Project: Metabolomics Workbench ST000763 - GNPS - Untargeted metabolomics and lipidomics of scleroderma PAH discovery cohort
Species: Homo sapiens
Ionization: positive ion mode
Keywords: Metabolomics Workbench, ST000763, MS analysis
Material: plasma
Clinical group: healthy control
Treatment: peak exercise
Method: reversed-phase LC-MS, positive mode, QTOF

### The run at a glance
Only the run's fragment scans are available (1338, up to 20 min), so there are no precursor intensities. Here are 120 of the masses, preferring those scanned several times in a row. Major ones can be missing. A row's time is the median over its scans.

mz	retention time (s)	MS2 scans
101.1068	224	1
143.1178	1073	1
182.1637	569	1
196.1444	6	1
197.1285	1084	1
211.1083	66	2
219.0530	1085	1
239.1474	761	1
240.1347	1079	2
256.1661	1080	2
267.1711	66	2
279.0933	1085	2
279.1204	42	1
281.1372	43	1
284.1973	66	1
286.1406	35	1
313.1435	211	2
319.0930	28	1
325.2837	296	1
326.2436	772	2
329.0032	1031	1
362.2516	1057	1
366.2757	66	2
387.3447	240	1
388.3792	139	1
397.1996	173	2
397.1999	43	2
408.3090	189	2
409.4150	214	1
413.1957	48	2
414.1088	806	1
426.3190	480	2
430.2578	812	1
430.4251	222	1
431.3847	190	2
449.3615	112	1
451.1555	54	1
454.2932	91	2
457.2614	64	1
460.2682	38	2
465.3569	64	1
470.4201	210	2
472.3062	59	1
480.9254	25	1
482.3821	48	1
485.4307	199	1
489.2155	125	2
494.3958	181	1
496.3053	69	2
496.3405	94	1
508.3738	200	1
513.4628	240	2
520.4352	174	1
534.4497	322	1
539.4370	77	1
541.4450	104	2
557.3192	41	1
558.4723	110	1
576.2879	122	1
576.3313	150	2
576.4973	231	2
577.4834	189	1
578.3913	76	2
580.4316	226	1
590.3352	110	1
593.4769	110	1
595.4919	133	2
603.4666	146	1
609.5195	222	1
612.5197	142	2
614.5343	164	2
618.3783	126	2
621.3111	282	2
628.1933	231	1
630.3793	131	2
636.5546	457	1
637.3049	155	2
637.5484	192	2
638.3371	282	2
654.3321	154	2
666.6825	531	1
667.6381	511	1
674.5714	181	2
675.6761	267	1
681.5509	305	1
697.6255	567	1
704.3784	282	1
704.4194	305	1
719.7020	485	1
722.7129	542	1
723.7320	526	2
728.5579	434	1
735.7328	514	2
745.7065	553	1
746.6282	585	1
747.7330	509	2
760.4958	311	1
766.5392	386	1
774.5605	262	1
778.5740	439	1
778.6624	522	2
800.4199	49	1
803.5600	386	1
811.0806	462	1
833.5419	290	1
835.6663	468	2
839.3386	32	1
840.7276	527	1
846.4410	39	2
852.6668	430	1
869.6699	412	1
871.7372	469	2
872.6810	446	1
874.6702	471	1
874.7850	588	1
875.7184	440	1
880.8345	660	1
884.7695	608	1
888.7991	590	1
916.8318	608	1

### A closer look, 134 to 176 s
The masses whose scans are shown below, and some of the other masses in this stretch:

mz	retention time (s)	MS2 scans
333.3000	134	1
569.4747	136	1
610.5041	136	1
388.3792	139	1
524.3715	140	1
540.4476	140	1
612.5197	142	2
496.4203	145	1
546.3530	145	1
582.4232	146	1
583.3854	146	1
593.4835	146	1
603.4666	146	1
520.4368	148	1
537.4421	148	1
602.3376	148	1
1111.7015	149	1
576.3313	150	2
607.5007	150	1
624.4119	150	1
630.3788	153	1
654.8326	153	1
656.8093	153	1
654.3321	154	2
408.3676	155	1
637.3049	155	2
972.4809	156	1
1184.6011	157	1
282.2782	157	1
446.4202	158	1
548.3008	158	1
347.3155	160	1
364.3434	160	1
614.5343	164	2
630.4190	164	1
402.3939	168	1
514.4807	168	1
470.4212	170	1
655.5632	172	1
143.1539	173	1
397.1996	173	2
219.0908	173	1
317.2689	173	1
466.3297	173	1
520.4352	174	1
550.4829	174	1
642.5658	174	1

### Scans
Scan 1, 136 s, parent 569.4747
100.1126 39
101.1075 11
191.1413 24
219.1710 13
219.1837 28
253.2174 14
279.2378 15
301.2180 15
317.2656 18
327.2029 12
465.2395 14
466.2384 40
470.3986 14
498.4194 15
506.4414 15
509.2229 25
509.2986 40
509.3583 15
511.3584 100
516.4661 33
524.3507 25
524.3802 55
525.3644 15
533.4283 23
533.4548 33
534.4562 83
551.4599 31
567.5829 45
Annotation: Precursor loses 2 H2O to 533.4548. Small ions: 101.1075 C5H13N2+, 100.1126 C6H14N+. No confident formula. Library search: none.

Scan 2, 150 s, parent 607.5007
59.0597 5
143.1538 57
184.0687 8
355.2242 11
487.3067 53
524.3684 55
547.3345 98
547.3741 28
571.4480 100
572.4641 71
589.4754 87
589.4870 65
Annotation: Precursor loses H2O + NH3 to 572.4641. Small ions: 143.1538 C8H19N2+. No confident formula. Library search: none.

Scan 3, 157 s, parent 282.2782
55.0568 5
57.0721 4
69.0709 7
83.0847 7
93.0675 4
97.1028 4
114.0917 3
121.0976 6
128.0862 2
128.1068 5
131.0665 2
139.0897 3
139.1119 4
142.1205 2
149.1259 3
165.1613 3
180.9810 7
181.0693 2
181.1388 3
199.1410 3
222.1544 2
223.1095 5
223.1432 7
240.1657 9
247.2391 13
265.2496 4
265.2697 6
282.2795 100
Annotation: Tentative composition C18H36NO+.

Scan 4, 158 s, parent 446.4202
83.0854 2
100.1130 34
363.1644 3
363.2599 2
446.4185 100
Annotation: Small ions: 100.1130 C6H14N+. Tentative formulas, best first: C26H56NO4+ 0.49. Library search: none.

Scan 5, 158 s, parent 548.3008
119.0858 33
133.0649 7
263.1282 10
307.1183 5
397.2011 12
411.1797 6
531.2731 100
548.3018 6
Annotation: C33H42NO6+; most likely C33H38O6 as [M+NH4]+. No structure assigned. (p = 0.90).
Assigned peaks:
  548.3018 C33H42NO6+ (precursor)
  531.2731 C33H39O6+ loss of NH3
  411.1797 C24H27O6+ loss of C9H15N
  397.2011 C24H29O5+ loss of C9H13NO
  307.1183 C16H19O6+
  263.1282 C15H19O4+
  133.0649 C9H9O+
  119.0858 C9H11+

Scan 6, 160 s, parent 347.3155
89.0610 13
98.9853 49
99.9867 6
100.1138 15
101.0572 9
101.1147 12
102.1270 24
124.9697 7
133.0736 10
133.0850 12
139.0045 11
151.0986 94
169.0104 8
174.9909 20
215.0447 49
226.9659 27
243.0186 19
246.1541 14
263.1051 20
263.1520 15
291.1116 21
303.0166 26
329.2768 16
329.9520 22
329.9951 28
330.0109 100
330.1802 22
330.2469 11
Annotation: Tentative composition C20H43O4+. A better scan would help confirm this.

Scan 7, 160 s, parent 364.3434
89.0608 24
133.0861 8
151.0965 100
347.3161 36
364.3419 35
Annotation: [M+NH4]+ of C20H42O4; probably 2-[2-(2-tetradecoxyethoxy)ethoxy]ethanol, CCCCCCCCCCCCCCOCCOCCOCCO or a near isomer. (p = 0.72).
Assigned peaks:
  364.3419 C20H46NO4+ (precursor)
  347.3161 C20H43O4+ loss of NH3
  151.0965 C6H15O4+

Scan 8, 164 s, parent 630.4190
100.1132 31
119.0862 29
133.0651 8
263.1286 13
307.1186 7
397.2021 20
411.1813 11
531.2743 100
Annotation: Small ions: 119.0862 C9H11+, 100.1132 C6H14N+. No confident formula. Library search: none.

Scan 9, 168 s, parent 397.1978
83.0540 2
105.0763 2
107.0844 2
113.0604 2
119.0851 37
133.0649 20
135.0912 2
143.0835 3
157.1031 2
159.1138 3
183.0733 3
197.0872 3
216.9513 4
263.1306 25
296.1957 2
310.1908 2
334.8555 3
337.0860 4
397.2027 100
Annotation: Small ions: 135.0912 C8H11N2+, 119.0851 C9H11+, 113.0604 C6H9O2+. No confident formula. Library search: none.

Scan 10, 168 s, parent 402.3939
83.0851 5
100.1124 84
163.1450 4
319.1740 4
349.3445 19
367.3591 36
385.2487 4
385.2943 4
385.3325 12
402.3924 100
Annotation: Tentative composition C24H52NO3+. (p = 0.79).
Candidates, with the chance of each:
  0.16 24-hydroxytetracosanoate, O=C(O)CCCCCCCCCCCCCCCCCCCCCCCO as [M+NH4]+
  0.09 5-hydroxytetracosanoic acid, CCCCCCCCCCCCCCCCCCCC(O)CCCC(=O)O as [M+NH4]+
  0.06 CC(C)CN(C)COC(C)CC(OC(C)(C)CCOC(C)C(C)C)C(C)(C)C as [M+H]+
  0.06 N,N-dibutyl-4-(trimethoxymethyl)dodecan-1-amine, CCCCCCCCC(CCCN(CCCC)CCCC)C(OC)(OC)OC as [M+H]+
  0.63 something else
Assigned peaks:
  402.3924 C24H52NO3+ (precursor)
  367.3591 C24H47O2+ loss of H2O + NH3
  349.3445 C24H45O+ loss of 2 H2O + NH3
  100.1124 C6H14N+
  83.0851 C6H11+

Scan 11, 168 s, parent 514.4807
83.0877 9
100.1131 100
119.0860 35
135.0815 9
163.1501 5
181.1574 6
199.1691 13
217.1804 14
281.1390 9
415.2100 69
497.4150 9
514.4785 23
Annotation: Small ions: 135.0815 C9H11O+, 119.0860 C9H11+, 100.1131 C6H14N+. No confident formula. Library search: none.

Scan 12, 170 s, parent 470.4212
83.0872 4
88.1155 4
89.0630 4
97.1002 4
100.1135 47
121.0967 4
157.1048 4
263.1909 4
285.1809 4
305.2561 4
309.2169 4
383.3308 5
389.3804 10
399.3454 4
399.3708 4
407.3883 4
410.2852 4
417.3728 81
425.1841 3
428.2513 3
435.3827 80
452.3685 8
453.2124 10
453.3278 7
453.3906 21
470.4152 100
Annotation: Precursor loses H2O + NH3 to 435.3827. Small ions: 97.1002 C7H13+. No confident formula. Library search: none.

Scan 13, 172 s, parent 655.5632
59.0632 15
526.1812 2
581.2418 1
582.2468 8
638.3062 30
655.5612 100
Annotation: Tentative composition C38H75N2O6+. Another ion of the same compound would help confirm this.

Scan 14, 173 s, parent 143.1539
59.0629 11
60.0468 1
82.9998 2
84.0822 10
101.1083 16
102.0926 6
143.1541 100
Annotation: C8H19N2+; most likely C8H18N2 as [M+H]+. No structure assigned.

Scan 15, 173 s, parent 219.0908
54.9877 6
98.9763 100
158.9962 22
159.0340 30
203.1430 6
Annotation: Likely metal adduct ion. (p = 0.71)

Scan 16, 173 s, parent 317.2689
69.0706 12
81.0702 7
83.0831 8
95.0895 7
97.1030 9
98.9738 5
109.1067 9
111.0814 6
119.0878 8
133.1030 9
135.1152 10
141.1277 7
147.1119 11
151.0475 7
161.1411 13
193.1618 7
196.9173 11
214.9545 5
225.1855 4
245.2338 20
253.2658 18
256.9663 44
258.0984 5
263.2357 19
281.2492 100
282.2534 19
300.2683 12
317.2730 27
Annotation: Tentatively 9,10-Dihydroxystearic acid, CCCCCCCCC(O)C(O)CCCCCCCC(=O)O or a related isomer (C18H36O4, [M+H]+).

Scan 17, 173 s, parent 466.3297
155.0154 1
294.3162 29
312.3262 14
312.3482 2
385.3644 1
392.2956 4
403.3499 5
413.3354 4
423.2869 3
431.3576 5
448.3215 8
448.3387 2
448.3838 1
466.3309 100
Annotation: Probably LPE O-18:1, C23H48NO6P, as [M+H]+. A better scan would help confirm this. (p = 0.79).
Assigned peaks:
  466.3309 C23H49NO6P+ (precursor)
  448.3215 C23H47NO5P+ loss of H2O
  423.2869 C21H44O6P+ loss of C2H5N
  312.3262 C20H42NO+ loss of C3H7O5P
  294.3162 C20H40N+ loss of C3H9O6P

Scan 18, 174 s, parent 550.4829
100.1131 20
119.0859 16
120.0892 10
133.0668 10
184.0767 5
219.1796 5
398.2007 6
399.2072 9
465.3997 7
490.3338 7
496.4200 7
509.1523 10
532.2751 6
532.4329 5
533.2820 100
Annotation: Tentative composition C34H64NO4+. Another ion of the same compound would help confirm this.

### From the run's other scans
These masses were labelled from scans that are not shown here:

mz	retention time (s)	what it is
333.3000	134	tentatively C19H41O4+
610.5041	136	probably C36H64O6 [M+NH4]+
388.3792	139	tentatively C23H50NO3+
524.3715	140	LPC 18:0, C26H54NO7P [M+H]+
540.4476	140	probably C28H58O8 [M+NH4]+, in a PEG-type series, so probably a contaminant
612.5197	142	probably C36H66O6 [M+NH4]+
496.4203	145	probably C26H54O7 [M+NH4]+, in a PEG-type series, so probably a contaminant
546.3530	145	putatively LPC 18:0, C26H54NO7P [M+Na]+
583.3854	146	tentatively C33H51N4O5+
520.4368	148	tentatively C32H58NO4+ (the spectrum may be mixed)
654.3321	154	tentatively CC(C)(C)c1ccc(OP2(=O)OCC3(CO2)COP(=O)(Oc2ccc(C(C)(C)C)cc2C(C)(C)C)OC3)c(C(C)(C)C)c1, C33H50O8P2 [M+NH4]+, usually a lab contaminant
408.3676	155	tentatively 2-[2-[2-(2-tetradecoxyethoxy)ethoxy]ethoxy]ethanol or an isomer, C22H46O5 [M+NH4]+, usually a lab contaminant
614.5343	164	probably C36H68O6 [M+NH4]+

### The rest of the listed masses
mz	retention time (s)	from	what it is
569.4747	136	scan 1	unassigned
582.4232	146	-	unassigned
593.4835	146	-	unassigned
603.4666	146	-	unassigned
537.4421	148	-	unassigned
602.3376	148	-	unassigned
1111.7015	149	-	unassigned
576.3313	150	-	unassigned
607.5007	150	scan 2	unassigned
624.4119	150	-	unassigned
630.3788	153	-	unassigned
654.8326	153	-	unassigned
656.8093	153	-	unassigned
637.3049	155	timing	probably [M+H]+ of the molecule that gives 654.3321 (C33H50O8P2), usually a lab contaminant
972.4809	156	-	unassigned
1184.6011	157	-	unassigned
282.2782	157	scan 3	tentatively C18H36NO+
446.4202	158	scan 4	unassigned
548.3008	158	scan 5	probably C33H38O6 [M+NH4]+
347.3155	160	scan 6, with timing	probably [M+H]+ of the molecule that gives 364.3434 (likely 2-[2-(2-tetradecoxyethoxy)ethoxy]ethanol or an isomer), usually a lab contaminant
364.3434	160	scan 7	likely 2-[2-(2-tetradecoxyethoxy)ethoxy]ethanol or an isomer, C20H42O4 [M+NH4]+, usually a lab contaminant
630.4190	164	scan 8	unassigned
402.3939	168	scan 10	tentatively C24H52NO3+
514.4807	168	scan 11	unassigned
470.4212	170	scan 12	unassigned
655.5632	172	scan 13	tentatively C38H75N2O6+
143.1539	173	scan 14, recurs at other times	probably C8H18N2 [M+H]+ (perhaps background, or a peak's tail)
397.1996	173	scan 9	unassigned
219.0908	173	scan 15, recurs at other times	probably a metal adduct ion (perhaps background, or a peak's tail)
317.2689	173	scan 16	tentatively 9,10-Dihydroxystearic acid or an isomer, C18H36O4 [M+H]+
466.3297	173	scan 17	likely LPE O-18:1, C23H48NO6P [M+H]+
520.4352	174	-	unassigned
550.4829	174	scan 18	tentatively C34H64NO4+
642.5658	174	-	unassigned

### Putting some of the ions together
- At 154 s, 2 masses probably come from one molecule, tentatively CC(C)(C)c1ccc(OP2(=O)OCC3(CO2)COP(=O)(Oc2ccc(C(C)(C)C)cc2C(C)(C)C)OC3)c(C(C)(C)C)c1 (C33H50O8P2), usually a lab contaminant: 654.3321 [M+NH4]+ and 637.3049 [M+H]+.
- At 160 s, 2 masses probably come from one molecule, likely 2-[2-(2-tetradecoxyethoxy)ethoxy]ethanol or an isomer (C20H42O4), usually a lab contaminant: 364.3434 [M+NH4]+ and 347.3155 [M+H]+.